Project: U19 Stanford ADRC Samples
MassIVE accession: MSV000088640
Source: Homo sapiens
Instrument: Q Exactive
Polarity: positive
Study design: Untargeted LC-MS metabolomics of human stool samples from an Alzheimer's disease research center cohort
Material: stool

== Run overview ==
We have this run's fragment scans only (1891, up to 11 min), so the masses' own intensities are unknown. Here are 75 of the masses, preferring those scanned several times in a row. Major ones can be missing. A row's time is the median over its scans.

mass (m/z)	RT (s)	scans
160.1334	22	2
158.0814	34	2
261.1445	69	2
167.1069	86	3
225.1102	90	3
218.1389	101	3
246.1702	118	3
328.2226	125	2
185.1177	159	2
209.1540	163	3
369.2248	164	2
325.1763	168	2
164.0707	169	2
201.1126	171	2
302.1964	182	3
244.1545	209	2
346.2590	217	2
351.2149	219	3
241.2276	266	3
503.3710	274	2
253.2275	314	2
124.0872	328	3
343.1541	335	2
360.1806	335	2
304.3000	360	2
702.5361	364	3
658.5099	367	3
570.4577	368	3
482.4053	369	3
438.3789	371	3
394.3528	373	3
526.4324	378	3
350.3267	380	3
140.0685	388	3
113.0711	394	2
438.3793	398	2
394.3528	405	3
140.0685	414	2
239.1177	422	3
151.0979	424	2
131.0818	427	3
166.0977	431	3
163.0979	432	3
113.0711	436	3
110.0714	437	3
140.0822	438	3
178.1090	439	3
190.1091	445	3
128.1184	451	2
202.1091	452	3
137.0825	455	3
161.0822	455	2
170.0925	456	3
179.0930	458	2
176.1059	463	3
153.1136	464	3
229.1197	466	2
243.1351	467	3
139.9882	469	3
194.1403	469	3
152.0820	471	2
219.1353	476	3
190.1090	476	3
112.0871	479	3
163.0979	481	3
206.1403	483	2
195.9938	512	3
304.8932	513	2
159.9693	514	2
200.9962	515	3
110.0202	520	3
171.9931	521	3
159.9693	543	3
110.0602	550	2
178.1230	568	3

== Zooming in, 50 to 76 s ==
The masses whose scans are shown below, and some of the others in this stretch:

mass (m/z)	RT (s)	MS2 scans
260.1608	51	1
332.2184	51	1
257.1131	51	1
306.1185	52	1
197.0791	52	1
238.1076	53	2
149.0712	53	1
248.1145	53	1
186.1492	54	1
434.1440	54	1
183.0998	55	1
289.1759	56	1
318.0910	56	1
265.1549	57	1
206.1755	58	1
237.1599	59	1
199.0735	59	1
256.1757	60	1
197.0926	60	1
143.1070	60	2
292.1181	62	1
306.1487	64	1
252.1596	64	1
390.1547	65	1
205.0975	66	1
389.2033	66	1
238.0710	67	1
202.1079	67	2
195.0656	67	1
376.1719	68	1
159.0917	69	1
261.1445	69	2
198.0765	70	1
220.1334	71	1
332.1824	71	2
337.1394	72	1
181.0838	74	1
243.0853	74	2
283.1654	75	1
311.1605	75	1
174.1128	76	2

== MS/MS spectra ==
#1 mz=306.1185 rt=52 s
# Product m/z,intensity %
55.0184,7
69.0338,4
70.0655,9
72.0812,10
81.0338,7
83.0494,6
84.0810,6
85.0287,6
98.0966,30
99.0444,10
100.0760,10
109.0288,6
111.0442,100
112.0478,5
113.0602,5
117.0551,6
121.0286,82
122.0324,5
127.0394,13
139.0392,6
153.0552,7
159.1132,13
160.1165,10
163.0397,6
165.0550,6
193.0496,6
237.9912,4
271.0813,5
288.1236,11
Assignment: Ion formula probably C12H20NO8+. (p = 0.87).
Peak assignments:
- m/z 55.0184 C3H3O+
- m/z 69.0338 C4H5O+
- m/z 70.0655 C4H8N+
- m/z 72.0812 C4H10N+
- m/z 81.0338 C5H5O+
- m/z 83.0494 C5H7O+
- m/z 84.0810 C5H10N+
- m/z 85.0287 C4H5O2+
- m/z 98.0966 C6H12N+
- m/z 99.0444 C5H7O2+
- m/z 100.0760 C5H10NO+
- m/z 109.0288 C6H5O2+ loss of C6H15NO6
- m/z 111.0442 C6H7O2+ loss of C6H13NO6
- m/z 113.0602 C6H9O2+ loss of C6H11NO6
- m/z 117.0551 C5H9O3+ loss of C7H11NO5
- m/z 121.0286 C7H5O2+
- m/z 127.0394 C6H7O3+ loss of C6H13NO5
- m/z 139.0392 C7H7O3+ loss of C5H13NO5
- m/z 153.0552 C8H9O3+ loss of C4H11NO5
- m/z 163.0397 C9H7O3+
- m/z 165.0550 C9H9O3+
- m/z 193.0496 C10H9O4+
- m/z 271.0813 C12H15O7+ loss of H2O + NH3

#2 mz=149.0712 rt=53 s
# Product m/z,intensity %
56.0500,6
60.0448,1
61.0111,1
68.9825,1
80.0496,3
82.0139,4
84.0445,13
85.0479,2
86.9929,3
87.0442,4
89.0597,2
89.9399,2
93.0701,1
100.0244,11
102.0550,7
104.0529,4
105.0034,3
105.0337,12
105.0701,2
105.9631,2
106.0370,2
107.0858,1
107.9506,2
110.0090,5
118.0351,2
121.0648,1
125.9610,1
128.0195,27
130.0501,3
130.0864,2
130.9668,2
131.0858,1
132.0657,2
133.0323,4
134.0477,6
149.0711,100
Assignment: Ion formula probably C8H9N2O+. The call may need more than this one scan.

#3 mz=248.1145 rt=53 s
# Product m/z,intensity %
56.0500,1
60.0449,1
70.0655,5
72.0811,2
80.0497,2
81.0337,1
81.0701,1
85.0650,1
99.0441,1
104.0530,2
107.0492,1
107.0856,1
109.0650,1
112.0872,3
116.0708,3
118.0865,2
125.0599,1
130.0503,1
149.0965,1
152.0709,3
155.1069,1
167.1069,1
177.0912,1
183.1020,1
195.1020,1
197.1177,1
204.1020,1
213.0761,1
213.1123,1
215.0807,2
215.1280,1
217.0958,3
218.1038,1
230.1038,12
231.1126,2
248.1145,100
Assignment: Ion formula probably C11H14N5O2+. (p = 0.59).
Peak assignments:
- m/z 56.0500 C3H6N+ loss of C8H8N4O2
- m/z 60.0449 C2H6NO+ loss of C9H8N4O
- m/z 70.0655 C4H8N+ loss of C7H6N4O2
- m/z 72.0811 C4H10N+ loss of C7H4N4O2
- m/z 80.0497 C5H6N+ loss of C6H8N4O2
- m/z 81.0337 C5H5O+ loss of C6H9N5O
- m/z 81.0701 C6H9+ loss of C5H5N5O2
- m/z 85.0650 C5H9O+ loss of C6H5N5O
- m/z 99.0441 C5H7O2+ loss of C6H7N5
- m/z 107.0492 C7H7O+ loss of C4H7N5O
- m/z 107.0856 C8H11+ loss of C3H3N5O2
- m/z 109.0650 C7H9O+ loss of C4H5N5O
- m/z 112.0872 C5H10N3+ loss of C6H4N2O2
- m/z 116.0708 C5H10NO2+ loss of C6H4N4
- m/z 125.0599 C7H9O2+ loss of C4H5N5
- m/z 152.0709 C8H10NO2+ loss of C3H4N4
- m/z 215.0807 C10H9N5O+•
- m/z 217.0958 C10H11N5O+•
- m/z 218.1038 C10H12N5O+ loss of CH2O
- m/z 230.1038 C11H12N5O+ loss of H2O
- m/z 231.1126 C11H13N5O+•
- m/z 248.1145 precursor

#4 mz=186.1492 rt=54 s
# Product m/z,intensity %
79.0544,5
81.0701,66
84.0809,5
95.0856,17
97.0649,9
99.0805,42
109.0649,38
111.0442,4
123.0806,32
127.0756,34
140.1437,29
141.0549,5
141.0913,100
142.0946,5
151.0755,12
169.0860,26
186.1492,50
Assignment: C10H20NO2+; most likely C10H19NO2 as [M+H]+. No structure assigned. (p = 0.97).
Peak assignments:
- m/z 79.0544 C6H7+
- m/z 81.0701 C6H9+ loss of C4H11NO2
- m/z 84.0809 C5H10N+ loss of C5H10O2
- m/z 95.0856 C7H11+ loss of C3H9NO2
- m/z 97.0649 C6H9O+ loss of C4H11NO
- m/z 99.0805 C6H11O+ loss of C4H9NO
- m/z 109.0649 C7H9O+
- m/z 123.0806 C8H11O+
- m/z 127.0756 C7H11O2+ loss of C3H9N
- m/z 140.1437 C9H18N+ loss of CH2O2
- m/z 141.0913 C8H13O2+ loss of C2H7N
- m/z 186.1492 precursor

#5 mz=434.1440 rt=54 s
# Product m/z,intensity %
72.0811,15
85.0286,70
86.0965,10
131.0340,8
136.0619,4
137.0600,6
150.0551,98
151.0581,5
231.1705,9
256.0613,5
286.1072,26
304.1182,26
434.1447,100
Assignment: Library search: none. No formula scored well. By mass alone: 131.0340 C5H7O4+, 86.0965 C5H12N+, 85.0286 C4H5O2+, 72.0811 C4H10N+.

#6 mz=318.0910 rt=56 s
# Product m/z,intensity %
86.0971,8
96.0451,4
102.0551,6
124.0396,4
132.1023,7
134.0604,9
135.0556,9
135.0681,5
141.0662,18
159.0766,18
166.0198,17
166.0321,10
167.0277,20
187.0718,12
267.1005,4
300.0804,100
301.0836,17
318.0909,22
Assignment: C15H16N3O3S+; most likely C15H15N3O3S as [M+H]+. No structure assigned. (p = 0.86). Class: Benzimidazoles.
Possible structures for C15H15N3O3S [M+H]+ (probability):
- 10% Cc1c(CSc2nc3ccc(O)cc3[nH]2)[nH]cc(CO)c1=O (in silico)
- 90% something else
Peak assignments:
- m/z 96.0451 C5H6NO+
- m/z 102.0551 C4H8NO2+
- m/z 124.0396 C6H6NO2+ loss of C9H10N2OS
- m/z 134.0604 C8H8NO+ loss of C7H8N2O2S
- m/z 135.0556 C7H7N2O+ loss of C8H9NO2S
- m/z 141.0662 C6H9N2O2+ loss of C9H7NOS
- m/z 159.0766 C6H11N2O3+ loss of C9H5NS
- m/z 166.0198 C7H6N2OS+•
- m/z 166.0321 C8H8NOS+ loss of C7H8N2O2
- m/z 167.0277 C7H7N2OS+ loss of C8H9NO2
- m/z 300.0804 C15H14N3O2S+ loss of H2O
- m/z 318.0909 precursor

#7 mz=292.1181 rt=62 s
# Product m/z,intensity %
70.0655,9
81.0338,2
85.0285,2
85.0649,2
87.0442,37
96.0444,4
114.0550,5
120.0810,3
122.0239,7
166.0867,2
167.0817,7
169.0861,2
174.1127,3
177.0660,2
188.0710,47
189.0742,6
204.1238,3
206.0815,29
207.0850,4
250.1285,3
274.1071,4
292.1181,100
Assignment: Ion formula probably C15H18NO5+. (p = 0.67).
Peak assignments:
- m/z 70.0655 C4H8N+
- m/z 81.0338 C5H5O+
- m/z 85.0285 C4H5O2+
- m/z 85.0649 C5H9O+
- m/z 87.0442 C4H7O2+
- m/z 96.0444 C5H6NO+ loss of C10H12O4
- m/z 114.0550 C5H8NO2+ loss of C10H10O3
- m/z 120.0810 C8H10N+ loss of C7H8O5
- m/z 122.0239 C6H4NO2+ loss of C9H14O3
- m/z 166.0867 C9H12NO2+ loss of C6H6O3
- m/z 188.0710 C11H10NO2+ loss of C4H8O3
- m/z 206.0815 C11H12NO3+ loss of C4H6O2
- m/z 274.1071 C15H16NO4+ loss of H2O
- m/z 292.1181 precursor

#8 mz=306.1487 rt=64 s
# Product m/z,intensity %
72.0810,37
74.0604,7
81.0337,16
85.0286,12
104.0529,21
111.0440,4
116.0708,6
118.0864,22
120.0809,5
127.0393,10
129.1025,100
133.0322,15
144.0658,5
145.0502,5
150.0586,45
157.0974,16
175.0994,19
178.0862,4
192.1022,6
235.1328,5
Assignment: C12H24N3O4S+; most likely C12H23N3O4S as [M+H]+. No structure assigned. (p = 0.92). Class: Carboxylic acids and derivatives.
Possible structures for C12H23N3O4S [M+H]+ (probability):
- 22% Val-Gly-Met, CSCCC(NC(=O)CNC(=O)C(N)C(C)C)C(=O)O
- 10% Gly-Val-Met, CSCCC(NC(=O)C(NC(=O)CN)C(C)C)C(=O)O
- 68% something else
Peak assignments:
- m/z 72.0810 C4H10N+
- m/z 74.0604 C3H8NO+
- m/z 81.0337 C5H5O+
- m/z 85.0286 C4H5O2+
- m/z 104.0529 C4H10NS+
- m/z 111.0440 C6H7O2+ loss of C6H17N3O2S
- m/z 116.0708 C5H10NO2+ loss of C7H14N2O2S
- m/z 118.0864 C5H12NO2+ loss of C7H12N2O2S
- m/z 120.0809 C8H10N+
- m/z 127.0393 C6H7O3+ loss of C6H17N3OS
- m/z 129.1025 C6H13N2O+ loss of C6H11NO3S
- m/z 133.0322 C5H9O2S+ loss of C7H15N3O2
- m/z 144.0658 C6H10NO3+ loss of C6H14N2OS
- m/z 145.0502 C6H9O4+ loss of C6H15N3S
- m/z 150.0586 C5H12NO2S+ loss of C7H12N2O2
- m/z 157.0974 C7H13N2O2+ loss of C5H11NO2S
- m/z 175.0994 C11H13NO+•
- m/z 178.0862 C10H12NO2+
- m/z 192.1022 C11H14NO2+

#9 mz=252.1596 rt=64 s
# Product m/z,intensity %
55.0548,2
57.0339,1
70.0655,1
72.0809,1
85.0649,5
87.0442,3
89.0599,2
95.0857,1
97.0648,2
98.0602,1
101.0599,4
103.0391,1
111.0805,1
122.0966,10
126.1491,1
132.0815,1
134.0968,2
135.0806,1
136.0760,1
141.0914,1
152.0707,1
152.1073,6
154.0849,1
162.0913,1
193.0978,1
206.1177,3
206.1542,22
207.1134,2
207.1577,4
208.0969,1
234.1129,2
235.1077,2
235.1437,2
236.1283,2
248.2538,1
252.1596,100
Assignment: C14H22NO3+; most likely C14H21NO3 as [M+H]+. No structure assigned. (p = 0.84).
Peak assignments:
- m/z 55.0548 C4H7+ loss of C10H15NO3
- m/z 57.0339 C3H5O+ loss of C11H17NO2
- m/z 70.0655 C4H8N+ loss of C10H14O3
- m/z 72.0809 C4H10N+ loss of C10H12O3
- m/z 85.0649 C5H9O+ loss of C9H13NO2
- m/z 87.0442 C4H7O2+ loss of C10H15NO
- m/z 95.0857 C7H11+ loss of C7H11NO3
- m/z 97.0648 C6H9O+ loss of C8H13NO2
- m/z 98.0602 C5H8NO+ loss of C9H14O2
- m/z 101.0599 C5H9O2+ loss of C9H13NO
- m/z 103.0391 C4H7O3+ loss of C10H15N
- m/z 111.0805 C7H11O+ loss of C7H11NO2
- m/z 122.0966 C8H12N+ loss of C6H10O3
- m/z 132.0815 C9H10N+ loss of C5H12O3
- m/z 134.0968 C9H12N+ loss of C5H10O3
- m/z 135.0806 C9H11O+ loss of C5H11NO2
- m/z 136.0760 C8H10NO+ loss of C6H12O2
- m/z 141.0914 C8H13O2+ loss of C6H9NO
- m/z 152.0707 C8H10NO2+ loss of C6H12O
- m/z 152.1073 C9H14NO+ loss of C5H8O2
- m/z 162.0913 C10H12NO+ loss of C4H10O2
- m/z 206.1177 C12H16NO2+ loss of C2H6O
- m/z 206.1542 C13H20NO+ loss of CH2O2
- m/z 208.0969 C11H14NO3+ loss of C3H8
- m/z 236.1283 C13H18NO3+ loss of CH4
- m/z 252.1596 precursor

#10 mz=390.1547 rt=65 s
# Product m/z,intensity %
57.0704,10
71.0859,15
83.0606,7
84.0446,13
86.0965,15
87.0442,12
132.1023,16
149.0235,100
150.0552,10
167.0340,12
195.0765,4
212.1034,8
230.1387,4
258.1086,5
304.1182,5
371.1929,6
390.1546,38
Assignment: Ion formula probably C20H24NO7+. (p = 0.63).
Peak assignments:
- m/z 57.0704 C4H9+
- m/z 71.0859 C5H11+
- m/z 84.0446 C4H6NO+
- m/z 86.0965 C5H12N+
- m/z 87.0442 C4H7O2+
- m/z 132.1023 C6H14NO2+
- m/z 149.0235 C8H5O3+
- m/z 150.0552 C8H8NO2+
- m/z 167.0340 C8H7O4+
- m/z 304.1182 C16H18NO5+ loss of C4H6O2
- m/z 390.1546 precursor

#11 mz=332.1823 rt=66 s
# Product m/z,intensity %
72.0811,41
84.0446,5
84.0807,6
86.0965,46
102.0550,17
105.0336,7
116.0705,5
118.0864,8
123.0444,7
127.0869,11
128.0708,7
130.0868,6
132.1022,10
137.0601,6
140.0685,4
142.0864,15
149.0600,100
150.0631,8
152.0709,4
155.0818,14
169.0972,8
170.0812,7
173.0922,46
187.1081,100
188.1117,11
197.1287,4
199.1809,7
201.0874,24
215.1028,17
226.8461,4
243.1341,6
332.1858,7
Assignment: C14H26N3O6+; most likely C14H25N3O6 as [M+H]+. No structure assigned. (p = 0.97).
Peak assignments:
- m/z 72.0811 C4H10N+
- m/z 84.0446 C4H6NO+
- m/z 84.0807 C5H10N+
- m/z 86.0965 C5H12N+
- m/z 102.0550 C4H8NO2+
- m/z 105.0336 C7H5O+
- m/z 116.0705 C5H10NO2+
- m/z 118.0864 C5H12NO2+
- m/z 123.0444 C7H7O2+
- m/z 127.0869 C6H11N2O+
- m/z 128.0708 C6H10NO2+
- m/z 130.0868 C6H12NO2+
- m/z 132.1022 C6H14NO2+
- m/z 137.0601 C8H9O2+ loss of C6H17N3O4
- m/z 142.0864 C7H12NO2+ loss of C7H14N2O4
- m/z 149.0600 C9H9O2+
- m/z 152.0709 C8H10NO2+ loss of C6H16N2O4
- m/z 155.0818 C7H11N2O2+ loss of C7H15NO4
- m/z 169.0972 C8H13N2O2+ loss of C6H13NO4
- m/z 170.0812 C8H12NO3+ loss of C6H14N2O3
- m/z 173.0922 C7H13N2O3+ loss of C7H13NO3
- m/z 187.1081 C8H15N2O3+ loss of C6H11NO3
- m/z 197.1287 C10H17N2O2+ loss of C4H9NO4
- m/z 199.1809 C11H23N2O+ loss of C3H3NO5
- m/z 201.0874 C8H13N2O4+ loss of C6H13NO2
- m/z 215.1028 C9H15N2O4+ loss of C5H11NO2
- m/z 243.1341 C11H19N2O4+ loss of C3H7NO2
- m/z 332.1858 precursor

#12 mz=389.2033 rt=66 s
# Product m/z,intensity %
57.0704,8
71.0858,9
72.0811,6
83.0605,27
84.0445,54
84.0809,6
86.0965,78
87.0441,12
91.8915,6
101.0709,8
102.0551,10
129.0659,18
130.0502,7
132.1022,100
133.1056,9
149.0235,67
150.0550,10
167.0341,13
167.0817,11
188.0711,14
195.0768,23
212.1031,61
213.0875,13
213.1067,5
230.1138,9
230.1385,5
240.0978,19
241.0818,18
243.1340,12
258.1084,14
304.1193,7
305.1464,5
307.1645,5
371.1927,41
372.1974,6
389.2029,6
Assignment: C16H29N4O7+; most likely C16H28N4O7 as [M+H]+. No structure assigned. (p = 0.98).
Possible structures for C16H28N4O7 [M+H]+ (probability):
- 18% Glu-Gln-Leu, CC(C)CC(NC(=O)C(CCC(N)=O)NC(=O)C(N)CCC(=O)O)C(=O)O
- 6% Gln-Glu-Leu, CC(C)CC(NC(=O)C(CCC(=O)O)NC(=O)C(N)CCC(N)=O)C(=O)O
- 4% Glu-Gln-Ile, CCC(C)C(NC(=O)C(CCC(N)=O)NC(=O)C(N)CCC(=O)O)C(=O)O
- 72% something else
Peak assignments:
- m/z 57.0704 C4H9+
- m/z 71.0858 C5H11+
- m/z 72.0811 C4H10N+
- m/z 83.0605 C4H7N2+
- m/z 84.0445 C4H6NO+
- m/z 84.0809 C5H10N+
- m/z 86.0965 C5H12N+
- m/z 87.0441 C4H7O2+
- m/z 101.0709 C4H9N2O+
- m/z 102.0551 C4H8NO2+
- m/z 129.0659 C5H9N2O2+
- m/z 130.0502 C5H8NO3+
- m/z 132.1022 C6H14NO2+
- m/z 149.0235 C8H5O3+
- m/z 150.0550 C8H8NO2+
- m/z 167.0341 C8H7O4+
- m/z 167.0817 C8H11N2O2+
- m/z 188.0711 C11H10NO2+
- m/z 195.0768 C9H11N2O3+ loss of C7H18N2O4
- m/z 212.1031 C9H14N3O3+ loss of C7H15NO4
- m/z 213.0875 C9H13N2O4+ loss of C7H16N2O3
- m/z 230.1138 C9H16N3O4+ loss of C7H13NO3
- m/z 230.1385 C11H20NO4+ loss of C5H9N3O3
- m/z 240.0978 C10H14N3O4+ loss of C6H15NO3
- m/z 241.0818 C10H13N2O5+ loss of C6H16N2O2
- m/z 243.1340 C11H19N2O4+ loss of C5H10N2O3
- m/z 258.1084 C10H16N3O5+ loss of C6H13NO2
- m/z 305.1464 C11H21N4O6+ loss of C5H8O
- m/z 371.1927 C16H27N4O6+ loss of H2O
- m/z 389.2029 precursor

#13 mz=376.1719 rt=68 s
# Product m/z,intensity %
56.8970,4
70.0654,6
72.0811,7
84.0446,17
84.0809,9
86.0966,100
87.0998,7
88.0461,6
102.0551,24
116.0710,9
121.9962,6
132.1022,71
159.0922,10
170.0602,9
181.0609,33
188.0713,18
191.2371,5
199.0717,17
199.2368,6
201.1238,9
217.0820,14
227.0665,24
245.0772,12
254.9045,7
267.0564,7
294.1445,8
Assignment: C15H26N3O8+; most likely C15H25N3O8 as [M+H]+. No structure assigned. (p = 0.97). Class: Polypeptides.
Possible structures for C15H25N3O8 [M+H]+ (probability):
- 6% Glu-Asp-Ile, CCC(C)C(NC(=O)C(CC(=O)O)NC(=O)C(N)CCC(=O)O)C(=O)O
- 4% Glu-Asp-Leu, CC(C)CC(NC(=O)C(CC(=O)O)NC(=O)C(N)CCC(=O)O)C(=O)O
- 90% something else
Peak assignments:
- m/z 70.0654 C4H8N+
- m/z 72.0811 C4H10N+
- m/z 84.0446 C4H6NO+
- m/z 84.0809 C5H10N+
- m/z 86.0966 C5H12N+
- m/z 102.0551 C4H8NO2+
- m/z 116.0710 C5H10NO2+
- m/z 132.1022 C6H14NO2+
- m/z 159.0922 C10H11N2+
- m/z 170.0602 C11H8NO+
- m/z 181.0609 C8H9N2O3+ loss of C7H17NO5
- m/z 188.0713 C11H10NO2+
- m/z 199.0717 C8H11N2O4+ loss of C7H15NO4
- m/z 201.1238 C9H17N2O3+ loss of C6H9NO5
- m/z 217.0820 C8H13N2O5+ loss of C7H13NO3
- m/z 227.0665 C9H11N2O5+ loss of C6H15NO3
- m/z 245.0772 C9H13N2O6+ loss of C6H13NO2
- m/z 294.1445 C14H20N3O4+

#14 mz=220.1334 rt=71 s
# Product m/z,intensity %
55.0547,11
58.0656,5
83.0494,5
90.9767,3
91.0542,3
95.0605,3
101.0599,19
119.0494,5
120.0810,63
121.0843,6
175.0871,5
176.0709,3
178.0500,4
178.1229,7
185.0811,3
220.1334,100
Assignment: Ion formula C13H18NO2+; adduct and structure open. (p = 0.95).
Peak assignments:
- m/z 55.0547 C4H7+ loss of C9H11NO2
- m/z 58.0656 C3H8N+ loss of C10H10O2
- m/z 83.0494 C5H7O+ loss of C8H11NO
- m/z 91.0542 C7H7+ loss of C6H11NO2
- m/z 101.0599 C5H9O2+ loss of C8H9N
- m/z 119.0494 C8H7O+ loss of C5H11NO
- m/z 120.0810 C8H10N+ loss of C5H8O2
- m/z 176.0709 C10H10NO2+ loss of C3H8
- m/z 178.1229 C11H16NO+ loss of C2H2O
- m/z 220.1334 precursor

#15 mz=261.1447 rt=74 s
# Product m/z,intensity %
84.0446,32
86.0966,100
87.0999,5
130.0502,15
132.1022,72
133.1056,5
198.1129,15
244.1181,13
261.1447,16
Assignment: Putatively gamma-Glutamylleucine (C11H20N2O5, [M+H]+): CC(C)CC(NC(=O)CCC(N)C(=O)O)C(=O)O Stereochemistry is not determined. Class: Carboxylic acids and derivatives.
Peak assignments:
- m/z 84.0446 C4H6NO+ loss of C7H15NO4
- m/z 86.0966 C5H12N+ loss of C6H9NO5
- m/z 130.0502 C5H8NO3+ loss of C6H13NO2
- m/z 132.1022 C6H14NO2+ loss of C5H7NO3
- m/z 198.1129 C10H16NO3+ loss of CH5NO2
- m/z 244.1181 C11H18NO5+ loss of NH3
- m/z 261.1447 precursor

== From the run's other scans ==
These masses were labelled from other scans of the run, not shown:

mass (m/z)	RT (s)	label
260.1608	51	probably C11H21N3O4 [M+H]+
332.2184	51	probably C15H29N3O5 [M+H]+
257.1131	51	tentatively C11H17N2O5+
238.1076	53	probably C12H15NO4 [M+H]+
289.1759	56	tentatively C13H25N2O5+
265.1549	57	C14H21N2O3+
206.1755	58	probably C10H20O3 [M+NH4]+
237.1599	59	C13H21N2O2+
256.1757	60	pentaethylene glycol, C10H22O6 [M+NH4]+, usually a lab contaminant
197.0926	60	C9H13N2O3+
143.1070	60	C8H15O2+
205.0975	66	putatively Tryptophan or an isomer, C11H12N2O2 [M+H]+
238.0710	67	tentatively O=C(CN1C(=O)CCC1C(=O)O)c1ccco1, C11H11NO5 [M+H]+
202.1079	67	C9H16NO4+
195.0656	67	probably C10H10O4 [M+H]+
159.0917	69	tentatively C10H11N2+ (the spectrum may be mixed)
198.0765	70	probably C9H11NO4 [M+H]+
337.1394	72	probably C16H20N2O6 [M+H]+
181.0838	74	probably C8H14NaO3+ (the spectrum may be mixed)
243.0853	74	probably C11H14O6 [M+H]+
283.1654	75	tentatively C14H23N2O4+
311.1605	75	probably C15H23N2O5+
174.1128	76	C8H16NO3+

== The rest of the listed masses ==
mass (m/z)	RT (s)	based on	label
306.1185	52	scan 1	tentatively C12H20NO8+
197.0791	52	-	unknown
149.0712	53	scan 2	tentatively C8H9N2O+
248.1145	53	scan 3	tentatively C11H14N5O2+
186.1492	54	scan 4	probably C10H19NO2 [M+H]+
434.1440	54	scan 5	unknown
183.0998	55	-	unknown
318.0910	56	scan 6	probably C15H15N3O3S [M+H]+
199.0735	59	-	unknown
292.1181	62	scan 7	tentatively C15H18NO5+
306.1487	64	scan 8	probably C12H23N3O4S [M+H]+
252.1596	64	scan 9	probably C14H21NO3 [M+H]+
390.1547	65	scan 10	tentatively C20H24NO7+
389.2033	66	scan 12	probably C16H28N4O7 [M+H]+
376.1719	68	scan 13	probably C15H25N3O8 [M+H]+
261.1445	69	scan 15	putatively gamma-Glutamylleucine or an isomer, C11H20N2O5 [M+H]+
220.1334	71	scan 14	C13H18NO2+
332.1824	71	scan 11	probably C14H25N3O6 [M+H]+